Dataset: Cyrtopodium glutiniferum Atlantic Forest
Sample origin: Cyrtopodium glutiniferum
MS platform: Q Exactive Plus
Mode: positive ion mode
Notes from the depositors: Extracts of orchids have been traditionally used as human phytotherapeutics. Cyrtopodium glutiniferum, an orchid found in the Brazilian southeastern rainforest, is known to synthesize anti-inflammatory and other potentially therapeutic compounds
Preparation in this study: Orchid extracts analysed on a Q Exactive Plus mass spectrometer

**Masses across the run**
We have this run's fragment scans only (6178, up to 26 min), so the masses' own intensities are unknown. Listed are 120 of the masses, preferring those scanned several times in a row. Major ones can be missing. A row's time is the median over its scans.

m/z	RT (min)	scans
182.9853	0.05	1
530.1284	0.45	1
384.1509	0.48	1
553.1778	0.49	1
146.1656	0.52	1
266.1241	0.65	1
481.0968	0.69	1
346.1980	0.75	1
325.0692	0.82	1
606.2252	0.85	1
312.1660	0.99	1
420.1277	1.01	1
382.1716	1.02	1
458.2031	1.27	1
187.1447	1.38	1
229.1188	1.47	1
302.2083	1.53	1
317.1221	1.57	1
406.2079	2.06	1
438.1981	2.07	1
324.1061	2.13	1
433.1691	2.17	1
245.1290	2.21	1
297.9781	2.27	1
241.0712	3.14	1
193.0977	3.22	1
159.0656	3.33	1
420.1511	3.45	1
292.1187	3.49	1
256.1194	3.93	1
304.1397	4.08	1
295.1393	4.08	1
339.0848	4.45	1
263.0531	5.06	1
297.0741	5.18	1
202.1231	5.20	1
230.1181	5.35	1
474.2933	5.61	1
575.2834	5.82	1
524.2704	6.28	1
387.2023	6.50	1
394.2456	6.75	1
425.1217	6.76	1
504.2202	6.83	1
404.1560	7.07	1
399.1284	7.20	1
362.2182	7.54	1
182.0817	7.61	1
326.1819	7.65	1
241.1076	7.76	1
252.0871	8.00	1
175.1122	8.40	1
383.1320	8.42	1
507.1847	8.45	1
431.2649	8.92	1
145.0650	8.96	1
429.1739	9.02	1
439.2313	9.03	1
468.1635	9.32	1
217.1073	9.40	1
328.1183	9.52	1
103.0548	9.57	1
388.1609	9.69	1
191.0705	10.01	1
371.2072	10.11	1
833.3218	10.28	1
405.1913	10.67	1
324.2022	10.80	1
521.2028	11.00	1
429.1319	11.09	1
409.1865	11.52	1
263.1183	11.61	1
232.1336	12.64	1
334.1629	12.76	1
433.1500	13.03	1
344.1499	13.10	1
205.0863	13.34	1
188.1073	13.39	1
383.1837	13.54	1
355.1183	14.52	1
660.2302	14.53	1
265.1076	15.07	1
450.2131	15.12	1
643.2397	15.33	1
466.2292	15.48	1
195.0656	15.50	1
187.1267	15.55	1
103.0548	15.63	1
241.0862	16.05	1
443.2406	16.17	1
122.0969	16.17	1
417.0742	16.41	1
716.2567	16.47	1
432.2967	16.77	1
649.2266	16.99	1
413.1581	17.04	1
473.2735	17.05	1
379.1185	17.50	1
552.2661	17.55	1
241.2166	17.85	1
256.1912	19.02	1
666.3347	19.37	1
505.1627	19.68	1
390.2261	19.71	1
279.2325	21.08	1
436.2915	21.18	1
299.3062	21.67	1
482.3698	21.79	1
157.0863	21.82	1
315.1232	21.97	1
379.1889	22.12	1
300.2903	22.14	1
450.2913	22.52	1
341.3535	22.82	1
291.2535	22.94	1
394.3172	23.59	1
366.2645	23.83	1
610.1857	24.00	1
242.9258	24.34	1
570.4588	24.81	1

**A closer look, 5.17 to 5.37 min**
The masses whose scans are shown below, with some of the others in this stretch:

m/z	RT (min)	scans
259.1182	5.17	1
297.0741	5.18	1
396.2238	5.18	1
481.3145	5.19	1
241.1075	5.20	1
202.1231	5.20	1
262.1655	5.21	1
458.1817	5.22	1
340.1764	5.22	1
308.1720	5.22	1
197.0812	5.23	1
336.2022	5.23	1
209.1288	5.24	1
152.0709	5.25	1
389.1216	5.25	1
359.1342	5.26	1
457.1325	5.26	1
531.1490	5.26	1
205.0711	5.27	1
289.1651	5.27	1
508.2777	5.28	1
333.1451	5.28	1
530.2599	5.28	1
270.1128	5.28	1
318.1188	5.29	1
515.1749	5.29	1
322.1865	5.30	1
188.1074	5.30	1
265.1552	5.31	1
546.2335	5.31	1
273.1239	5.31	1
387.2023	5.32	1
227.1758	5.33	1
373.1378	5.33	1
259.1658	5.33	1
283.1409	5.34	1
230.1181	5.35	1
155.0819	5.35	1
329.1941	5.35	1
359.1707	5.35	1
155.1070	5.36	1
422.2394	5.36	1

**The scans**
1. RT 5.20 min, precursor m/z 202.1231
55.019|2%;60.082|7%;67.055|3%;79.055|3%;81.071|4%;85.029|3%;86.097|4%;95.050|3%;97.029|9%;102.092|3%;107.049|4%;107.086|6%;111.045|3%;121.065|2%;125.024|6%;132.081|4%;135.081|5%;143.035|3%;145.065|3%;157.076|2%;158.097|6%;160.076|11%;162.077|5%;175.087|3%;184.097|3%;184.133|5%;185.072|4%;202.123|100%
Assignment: Ion formula probably C13H16NO+.
Peak formulas, by exact mass:
  m/z 55.019 C3H3O+
  m/z 60.082 C3H10N+
  m/z 67.055 C5H7+
  m/z 79.055 C6H7+
  m/z 81.071 C6H9+
  m/z 86.097 C5H12N+
  m/z 95.050 C6H7O+
  m/z 102.092 C5H12NO+
  m/z 107.049 C7H7O+ (C6H9N lost)
  m/z 107.086 C8H11+ (C5H5NO lost)
  m/z 121.065 C8H9O+ (C5H7N lost)
  m/z 132.081 C9H10N+ (C4H6O lost)
  m/z 135.081 C9H11O+ (C4H5N lost)
  m/z 145.065 C10H9O+ (C3H7N lost)
  m/z 158.097 C11H12N+ (C2H4O lost)
  m/z 160.076 C10H10NO+ (C3H6 lost)
  m/z 202.123 C13H16NO+ (precursor)

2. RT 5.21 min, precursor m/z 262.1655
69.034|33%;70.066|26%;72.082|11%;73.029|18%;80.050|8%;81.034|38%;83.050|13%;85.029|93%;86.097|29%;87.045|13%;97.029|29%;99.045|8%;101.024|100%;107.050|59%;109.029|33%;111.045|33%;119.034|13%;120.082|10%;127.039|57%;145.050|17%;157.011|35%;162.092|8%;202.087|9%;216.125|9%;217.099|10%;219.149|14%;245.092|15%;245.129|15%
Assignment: Composition C12H24NO5+; not identified further.
Peak formulas, by exact mass:
  m/z 69.034 C4H5O+
  m/z 73.029 C3H5O2+
  m/z 81.034 C5H5O+
  m/z 83.050 C5H7O+
  m/z 85.029 C4H5O2+
  m/z 87.045 C4H7O2+
  m/z 97.029 C5H5O2+
  m/z 99.045 C5H7O2+
  m/z 101.024 C4H5O3+
  m/z 107.050 C7H7O+
  m/z 109.029 C6H5O2+
  m/z 111.045 C6H7O2+
  m/z 119.034 C4H7O4+
  m/z 127.039 C6H7O3+
  m/z 145.050 C6H9O4+
  m/z 162.092 C10H12NO+
  m/z 216.125 C10H18NO4+ (C2H6O lost)

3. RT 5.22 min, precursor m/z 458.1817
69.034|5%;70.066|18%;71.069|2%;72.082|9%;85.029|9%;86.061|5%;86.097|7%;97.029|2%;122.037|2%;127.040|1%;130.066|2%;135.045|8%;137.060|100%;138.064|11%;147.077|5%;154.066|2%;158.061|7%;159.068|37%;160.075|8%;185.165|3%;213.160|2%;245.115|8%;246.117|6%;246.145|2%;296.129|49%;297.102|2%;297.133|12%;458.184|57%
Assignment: Ion formula probably C24H28NO8+.
Peak formulas, by exact mass:
  m/z 69.034 C4H5O+
  m/z 70.066 C4H8N+
  m/z 72.082 C4H10N+
  m/z 85.029 C4H5O2+
  m/z 86.061 C4H8NO+
  m/z 86.097 C5H12N+
  m/z 135.045 C8H7O2+
  m/z 137.060 C8H9O2+
  m/z 158.061 C10H8NO+
  m/z 159.068 C10H9NO+•
  m/z 296.129 C18H18NO3+
  m/z 458.184 C24H28NO8+ (precursor)

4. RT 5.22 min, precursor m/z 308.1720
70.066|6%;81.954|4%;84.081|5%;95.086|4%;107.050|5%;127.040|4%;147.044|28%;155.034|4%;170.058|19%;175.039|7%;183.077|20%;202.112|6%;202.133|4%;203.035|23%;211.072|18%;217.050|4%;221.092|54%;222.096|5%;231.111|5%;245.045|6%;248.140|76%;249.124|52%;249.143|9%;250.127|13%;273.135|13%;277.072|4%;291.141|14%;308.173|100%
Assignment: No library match. No confident formula. Precursor loses H2O + NH3 to 273.135. Low-mass fragments fit 107.050 C7H7O+, 95.086 C7H11+, 84.081 C5H10N+, 70.066 C4H8N+.

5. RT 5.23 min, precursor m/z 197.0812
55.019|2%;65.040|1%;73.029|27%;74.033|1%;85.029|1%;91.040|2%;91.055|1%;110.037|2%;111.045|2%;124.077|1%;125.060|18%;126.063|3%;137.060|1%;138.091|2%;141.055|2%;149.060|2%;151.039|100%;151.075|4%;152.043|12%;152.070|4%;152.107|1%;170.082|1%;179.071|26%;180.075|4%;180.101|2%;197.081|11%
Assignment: Composition C10H13O4+; not identified further.
Peak formulas, by exact mass:
  m/z 73.029 C3H5O2+
  m/z 125.060 C7H9O2+ (C3H4O2 lost)
  m/z 151.039 C8H7O3+ (C2H6O lost)
  m/z 179.071 C10H11O3+ (H2O lost)
  m/z 197.081 C10H13O4+ (precursor)

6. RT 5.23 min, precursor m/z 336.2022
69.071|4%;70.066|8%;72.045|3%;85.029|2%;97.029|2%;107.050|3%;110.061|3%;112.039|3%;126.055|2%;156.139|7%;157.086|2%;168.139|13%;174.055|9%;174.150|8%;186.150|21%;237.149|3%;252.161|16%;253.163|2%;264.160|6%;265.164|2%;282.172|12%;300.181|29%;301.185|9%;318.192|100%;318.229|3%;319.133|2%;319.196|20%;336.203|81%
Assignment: C15H30NO7+; most likely C15H29NO7 as [M+H]+. No structure assigned.

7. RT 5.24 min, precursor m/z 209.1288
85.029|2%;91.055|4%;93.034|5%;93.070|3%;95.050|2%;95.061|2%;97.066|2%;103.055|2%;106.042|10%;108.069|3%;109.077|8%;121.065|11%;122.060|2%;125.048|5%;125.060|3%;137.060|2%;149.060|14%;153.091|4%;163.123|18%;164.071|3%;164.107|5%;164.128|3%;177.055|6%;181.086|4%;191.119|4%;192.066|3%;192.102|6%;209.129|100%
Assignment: Composition C11H17N2O2+; not identified further.
Peak formulas, by exact mass:
  m/z 85.029 C4H5O2+
  m/z 91.055 C7H7+
  m/z 93.034 C6H5O+
  m/z 93.070 C7H9+
  m/z 95.050 C6H7O+
  m/z 95.061 C5H7N2+
  m/z 97.066 C6H9O+
  m/z 103.055 C8H7+
  m/z 106.042 C7H6O+•
  m/z 108.069 C6H8N2+•
  m/z 109.077 C6H9N2+
  m/z 121.065 C8H9O+ (C3H8N2O lost)
  m/z 122.060 C7H8NO+ (C4H9NO lost)
  m/z 125.048 C6H7NO2+•
  m/z 125.060 C7H9O2+ (C4H8N2 lost)
  m/z 137.060 C8H9O2+ (C3H8N2 lost)
  m/z 149.060 C9H9O2+ (C2H8N2 lost)
  m/z 153.091 C9H13O2+ (C2H4N2 lost)
  m/z 163.123 C10H15N2+ (CH2O2 lost)
  m/z 164.071 C9H10NO2+ (C2H7N lost)
  m/z 164.107 C10H14NO+ (CH3NO lost)
  m/z 191.119 C11H15N2O+ (H2O lost)
  m/z 192.102 C11H14NO2+ (NH3 lost)
  m/z 209.129 C11H17N2O2+ (precursor)

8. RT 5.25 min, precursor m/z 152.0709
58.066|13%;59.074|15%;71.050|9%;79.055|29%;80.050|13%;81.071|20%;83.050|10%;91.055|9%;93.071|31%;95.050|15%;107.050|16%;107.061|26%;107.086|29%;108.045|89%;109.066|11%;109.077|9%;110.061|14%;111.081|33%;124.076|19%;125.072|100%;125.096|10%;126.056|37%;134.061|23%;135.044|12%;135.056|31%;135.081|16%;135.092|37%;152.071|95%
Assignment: Composition C8H10NO2+; not identified further.
Peak formulas, by exact mass:
  m/z 71.050 C4H7O+ (C4H3NO lost)
  m/z 79.055 C6H7+ (C2H3NO2 lost)
  m/z 80.050 C5H6N+ (C3H4O2 lost)
  m/z 81.071 C6H9+ (C2HNO2 lost)
  m/z 83.050 C5H7O+ (C3H3NO lost)
  m/z 91.055 C7H7+ (CH3NO2 lost)
  m/z 93.071 C7H9+ (CHNO2 lost)
  m/z 95.050 C6H7O+ (C2H3NO lost)
  m/z 107.050 C7H7O+ (CH3NO lost)
  m/z 108.045 C6H6NO+ (C2H4O lost)
  m/z 109.066 C7H9O+ (HNCO lost)
  m/z 110.061 C6H8NO+ (C2H2O lost)
  m/z 124.076 C7H10NO+ (CO lost)
  m/z 126.056 C6H8NO2+ (C2H2 lost)
  m/z 134.061 C8H8NO+ (H2O lost)
  m/z 135.044 C8H7O2+ (NH3 lost)
  m/z 152.071 C8H10NO2+ (precursor)

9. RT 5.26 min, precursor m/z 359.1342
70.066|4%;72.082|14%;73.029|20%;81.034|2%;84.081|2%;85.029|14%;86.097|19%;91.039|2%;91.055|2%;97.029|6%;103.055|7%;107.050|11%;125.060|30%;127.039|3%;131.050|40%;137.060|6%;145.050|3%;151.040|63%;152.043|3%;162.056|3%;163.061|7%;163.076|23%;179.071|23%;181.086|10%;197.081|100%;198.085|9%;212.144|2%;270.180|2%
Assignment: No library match. No confident formula. Precursor loses C6H10O5 to 197.081, C6H12O6 to 179.071. Low-mass fragments fit 163.061 C6H11O5+, 125.060 C7H9O2+, 107.050 C7H7O+, 103.055 C8H7+, 97.029 C5H5O2+, 86.097 C5H12N+, 85.029 C4H5O2+. Commonly read as 86.097 (leucine or isoleucine immonium), though other structures fit.

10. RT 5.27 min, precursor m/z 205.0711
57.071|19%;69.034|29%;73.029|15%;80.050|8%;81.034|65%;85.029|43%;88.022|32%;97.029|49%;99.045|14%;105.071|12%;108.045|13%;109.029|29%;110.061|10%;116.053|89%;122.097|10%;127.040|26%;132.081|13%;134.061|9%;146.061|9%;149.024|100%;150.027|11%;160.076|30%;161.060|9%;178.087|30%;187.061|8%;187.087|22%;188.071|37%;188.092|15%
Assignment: Composition C8H13O6+; not identified further.

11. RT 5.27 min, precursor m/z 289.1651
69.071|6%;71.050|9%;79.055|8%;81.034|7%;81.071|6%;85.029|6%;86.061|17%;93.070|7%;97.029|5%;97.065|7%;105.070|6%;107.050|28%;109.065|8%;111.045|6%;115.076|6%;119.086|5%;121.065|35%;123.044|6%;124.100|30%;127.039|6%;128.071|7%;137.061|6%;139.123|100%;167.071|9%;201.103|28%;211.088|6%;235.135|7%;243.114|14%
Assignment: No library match. No confident formula. Low-mass fragments fit 139.123 C8H15N2+, 128.071 C6H10NO2+, 115.076 C6H11O2+, 111.045 C6H7O2+, 109.065 C7H9O+, 97.065 C6H9O+, 93.070 C7H9+, 86.061 C4H8NO+, 85.029 C4H5O2+, 81.071 C6H9+, 81.034 C5H5O+, 71.050 C4H7O+, 69.071 C5H9+.

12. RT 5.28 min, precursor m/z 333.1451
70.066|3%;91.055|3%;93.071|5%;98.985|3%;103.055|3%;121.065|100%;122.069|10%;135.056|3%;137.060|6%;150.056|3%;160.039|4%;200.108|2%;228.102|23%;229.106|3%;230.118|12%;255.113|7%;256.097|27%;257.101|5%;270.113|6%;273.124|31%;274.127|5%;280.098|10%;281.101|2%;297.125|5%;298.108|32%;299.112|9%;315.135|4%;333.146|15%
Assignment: Ion formula probably C17H21N2O5+.
Peak formulas, by exact mass:
  m/z 93.071 C7H9+
  m/z 121.065 C8H9O+
  m/z 137.060 C8H9O2+
  m/z 160.039 C9H6NO2+
  m/z 228.102 C14H14NO2+
  m/z 230.118 C14H16NO2+
  m/z 255.113 C15H15N2O2+ (C2H6O3 lost)
  m/z 256.097 C15H14NO3+ (C2H7NO2 lost)
  m/z 273.124 C15H17N2O3+ (C2H4O2 lost)
  m/z 280.098 C17H14NO3+ (2 H2O + NH3 lost)
  m/z 297.125 C17H17N2O3+ (2 H2O lost)
  m/z 315.135 C17H19N2O4+ (H2O lost)
  m/z 333.146 C17H21N2O5+ (precursor)

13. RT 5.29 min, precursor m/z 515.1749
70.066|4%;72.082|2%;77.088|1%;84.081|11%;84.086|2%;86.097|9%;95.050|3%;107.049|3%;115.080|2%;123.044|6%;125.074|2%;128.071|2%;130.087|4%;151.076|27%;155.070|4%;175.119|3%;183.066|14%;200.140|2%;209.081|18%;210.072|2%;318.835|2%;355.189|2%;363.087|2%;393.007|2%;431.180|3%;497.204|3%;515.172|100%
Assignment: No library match. No confident formula. Low-mass fragments fit 130.087 C6H12NO2+, 128.071 C6H10NO2+, 123.044 C7H7O2+, 107.049 C7H7O+, 95.050 C6H7O+, 86.097 C5H12N+, 84.081 C5H10N+, 72.082 C4H10N+, 70.066 C4H8N+. Commonly read as 86.097 (leucine or isoleucine immonium), 84.081 (lysine or pipecolate immonium), though other structures fit.

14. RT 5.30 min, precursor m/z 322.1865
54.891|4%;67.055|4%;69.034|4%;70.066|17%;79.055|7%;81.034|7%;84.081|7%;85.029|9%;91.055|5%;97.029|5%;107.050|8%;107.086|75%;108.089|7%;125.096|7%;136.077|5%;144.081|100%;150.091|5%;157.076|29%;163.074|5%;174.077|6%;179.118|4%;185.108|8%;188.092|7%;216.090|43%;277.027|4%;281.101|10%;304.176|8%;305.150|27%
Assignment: Ion formula probably C14H28NO7+.
Peak formulas, by exact mass:
  m/z 67.055 C5H7+
  m/z 70.066 C4H8N+
  m/z 79.055 C6H7+
  m/z 81.034 C5H5O+
  m/z 84.081 C5H10N+
  m/z 85.029 C4H5O2+
  m/z 91.055 C7H7+
  m/z 97.029 C5H5O2+
  m/z 107.050 C7H7O+
  m/z 107.086 C8H11+
  m/z 125.096 C8H13O+
  m/z 136.077 C8H10NO+
  m/z 144.081 C10H10N+
  m/z 150.091 C9H12NO+
  m/z 174.077 C7H12NO4+
  m/z 188.092 C8H14NO4+
  m/z 304.176 C14H26NO6+ (H2O lost)

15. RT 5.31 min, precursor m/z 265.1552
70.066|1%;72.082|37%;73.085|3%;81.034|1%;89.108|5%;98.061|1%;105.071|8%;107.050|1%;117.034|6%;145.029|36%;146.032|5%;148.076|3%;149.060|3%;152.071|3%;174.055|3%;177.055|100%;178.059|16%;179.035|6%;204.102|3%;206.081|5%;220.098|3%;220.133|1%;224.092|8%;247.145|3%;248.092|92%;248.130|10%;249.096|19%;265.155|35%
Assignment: Likely Feruloylputrescine, COc1cc(C=CC(=O)NCCCCN)ccc1O or a close isomer (C14H20N2O3, [M+H]+).
Peak formulas, by exact mass:
  m/z 72.082 C4H10N+
  m/z 89.108 C4H13N2+
  m/z 105.071 C8H9+
  m/z 117.034 C8H5O+
  m/z 145.029 C9H5O2+
  m/z 177.055 C10H9O3+ (C4H12N2 lost)
  m/z 206.081 C11H12NO3+ (C3H9N lost)
  m/z 248.130 C14H18NO3+ (NH3 lost)
  m/z 265.155 C14H21N2O3+ (precursor)
Candidates for C14H20N2O3 [M+H]+, with the chance of each:
  Feruloylputrescine, COc1cc(C=CC(=O)NCCCCN)ccc1O, p=0.19
  none of these, p=0.81

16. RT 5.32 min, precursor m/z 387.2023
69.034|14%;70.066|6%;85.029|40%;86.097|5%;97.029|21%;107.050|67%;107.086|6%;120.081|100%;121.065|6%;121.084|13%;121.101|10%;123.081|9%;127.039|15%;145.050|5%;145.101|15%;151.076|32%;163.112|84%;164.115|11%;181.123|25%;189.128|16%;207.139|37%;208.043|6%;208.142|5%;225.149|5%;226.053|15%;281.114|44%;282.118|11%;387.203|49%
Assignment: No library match. No confident formula. Precursor loses C6H12O6 to 207.139. Low-mass fragments fit 163.112 C11H15O+, 145.050 C6H9O4+, 127.039 C6H7O3+, 123.081 C8H11O+, 121.101 C9H13+, 121.065 C8H9O+, 120.081 C8H10N+, 107.086 C8H11+, 107.050 C7H7O+, 97.029 C5H5O2+, 85.029 C4H5O2+, 70.066 C4H8N+, 69.034 C4H5O+. Commonly read as 120.081 (phenylalanine immonium), though other structures fit.

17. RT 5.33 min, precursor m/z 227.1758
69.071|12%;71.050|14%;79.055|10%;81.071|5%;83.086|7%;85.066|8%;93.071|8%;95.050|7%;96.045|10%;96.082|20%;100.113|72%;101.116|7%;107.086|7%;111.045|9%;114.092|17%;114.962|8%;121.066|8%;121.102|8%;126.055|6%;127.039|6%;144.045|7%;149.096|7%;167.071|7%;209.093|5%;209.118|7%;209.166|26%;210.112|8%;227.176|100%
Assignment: Ion formula probably C12H23N2O2+.
Peak formulas, by exact mass:
  m/z 69.071 C5H9+
  m/z 71.050 C4H7O+
  m/z 79.055 C6H7+
  m/z 81.071 C6H9+
  m/z 83.086 C6H11+
  m/z 85.066 C5H9O+
  m/z 93.071 C7H9+
  m/z 95.050 C6H7O+
  m/z 96.045 C5H6NO+
  m/z 96.082 C6H10N+
  m/z 100.113 C6H14N+
  m/z 107.086 C8H11+
  m/z 111.045 C6H7O2+
  m/z 114.092 C6H12NO+
  m/z 121.066 C8H9O+
  m/z 121.102 C9H13+
  m/z 126.055 C6H8NO2+
  m/z 149.096 C10H13O+
  m/z 209.166 C12H21N2O+ (H2O lost)
  m/z 227.176 C12H23N2O2+ (precursor)

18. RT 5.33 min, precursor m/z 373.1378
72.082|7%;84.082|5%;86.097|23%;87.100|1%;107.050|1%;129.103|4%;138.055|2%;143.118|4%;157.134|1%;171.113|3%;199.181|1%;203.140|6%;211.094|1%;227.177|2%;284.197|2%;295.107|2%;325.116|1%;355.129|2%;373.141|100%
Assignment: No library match. Ranked ion formulas (unconfirmed): C12H26N2O9P+, score 0.39; C17H22N2NaO6+, score 0.16. Precursor loses H2O to 355.129. Low-mass fragments fit 143.118 C7H15N2O+, 138.055 C7H8NO2+, 129.103 C6H13N2O+, 107.050 C7H7O+, 86.097 C5H12N+, 84.082 C5H10N+, 72.082 C4H10N+. Commonly read as 86.097 (leucine or isoleucine immonium), 84.082 (lysine or pipecolate immonium), though other structures fit.

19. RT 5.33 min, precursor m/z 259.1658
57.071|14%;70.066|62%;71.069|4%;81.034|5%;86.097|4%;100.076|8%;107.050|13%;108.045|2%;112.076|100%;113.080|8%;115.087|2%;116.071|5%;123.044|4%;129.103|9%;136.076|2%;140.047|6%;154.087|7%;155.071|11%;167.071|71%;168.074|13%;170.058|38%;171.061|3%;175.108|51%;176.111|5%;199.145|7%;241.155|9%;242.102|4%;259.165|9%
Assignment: Composition C12H23N2O4+; not identified further.
Peak formulas, by exact mass:
  m/z 57.071 C4H9+
  m/z 70.066 C4H8N+
  m/z 81.034 C5H5O+
  m/z 86.097 C5H12N+
  m/z 100.076 C5H10NO+
  m/z 107.050 C7H7O+
  m/z 112.076 C6H10NO+
  m/z 116.071 C5H10NO2+
  m/z 123.044 C7H7O2+
  m/z 129.103 C6H13N2O+
  m/z 154.087 C8H12NO2+
  m/z 155.071 C8H11O3+
  m/z 167.071 C9H11O3+
  m/z 170.058 C8H10O4+•
  m/z 175.108 C7H15N2O3+ (C5H8O lost)
  m/z 199.145 C10H19N2O2+ (C2H4O2 lost)
  m/z 241.155 C12H21N2O3+ (H2O lost)
  m/z 259.165 C12H23N2O4+ (precursor)

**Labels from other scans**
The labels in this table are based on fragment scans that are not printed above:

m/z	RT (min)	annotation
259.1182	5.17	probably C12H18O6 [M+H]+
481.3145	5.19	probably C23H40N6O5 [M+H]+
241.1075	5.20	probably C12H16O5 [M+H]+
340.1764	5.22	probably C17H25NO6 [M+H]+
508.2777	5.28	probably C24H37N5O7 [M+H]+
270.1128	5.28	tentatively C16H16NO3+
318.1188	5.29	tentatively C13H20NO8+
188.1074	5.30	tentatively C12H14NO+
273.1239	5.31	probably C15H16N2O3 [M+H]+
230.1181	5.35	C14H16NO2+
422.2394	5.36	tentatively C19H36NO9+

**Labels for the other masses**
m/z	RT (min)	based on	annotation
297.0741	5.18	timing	probably [M+K]+ of the molecule that gives 259.1182 (C12H18O6)
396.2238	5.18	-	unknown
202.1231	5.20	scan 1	tentatively C13H16NO+
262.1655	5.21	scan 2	C12H24NO5+
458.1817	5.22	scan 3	tentatively C24H28NO8+
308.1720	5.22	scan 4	unknown
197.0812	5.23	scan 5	C10H13O4+
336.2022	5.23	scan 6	probably C15H29NO7 [M+H]+
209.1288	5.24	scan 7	C11H17N2O2+
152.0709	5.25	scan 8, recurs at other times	C8H10NO2+ (perhaps background, or a peak's tail)
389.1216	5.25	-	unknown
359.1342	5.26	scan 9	unknown
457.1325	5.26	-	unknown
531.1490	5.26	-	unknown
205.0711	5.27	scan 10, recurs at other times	probably C8H13O6+ (perhaps background, or a peak's tail)
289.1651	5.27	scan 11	unknown
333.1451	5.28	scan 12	tentatively C17H21N2O5+
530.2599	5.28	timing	probably [M+Na]+ of the molecule that gives 508.2777 (C24H37N5O7)
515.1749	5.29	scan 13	unknown
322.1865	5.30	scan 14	tentatively C14H28NO7+
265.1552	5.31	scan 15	likely Feruloylputrescine or an isomer, C14H20N2O3 [M+H]+
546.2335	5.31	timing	probably [M+K]+ of the molecule that gives 508.2777 (C24H37N5O7)
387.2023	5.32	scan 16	unknown
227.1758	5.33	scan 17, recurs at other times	tentatively C12H23N2O2+ (perhaps background, or a peak's tail)
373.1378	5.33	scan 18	unknown
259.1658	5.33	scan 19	C12H23N2O4+
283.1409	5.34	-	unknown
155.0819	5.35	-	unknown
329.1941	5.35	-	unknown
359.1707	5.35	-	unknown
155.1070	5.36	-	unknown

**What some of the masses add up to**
- At 5.17 min, 2 masses probably come from one molecule, C12H18O6: 259.1182 [M+H]+ and 297.0741 [M+K]+.
- At 5.28 min, 3 masses probably come from one molecule, C24H37N5O7: 508.2777 [M+H]+, 530.2599 [M+Na]+ and 546.2335 [M+K]+.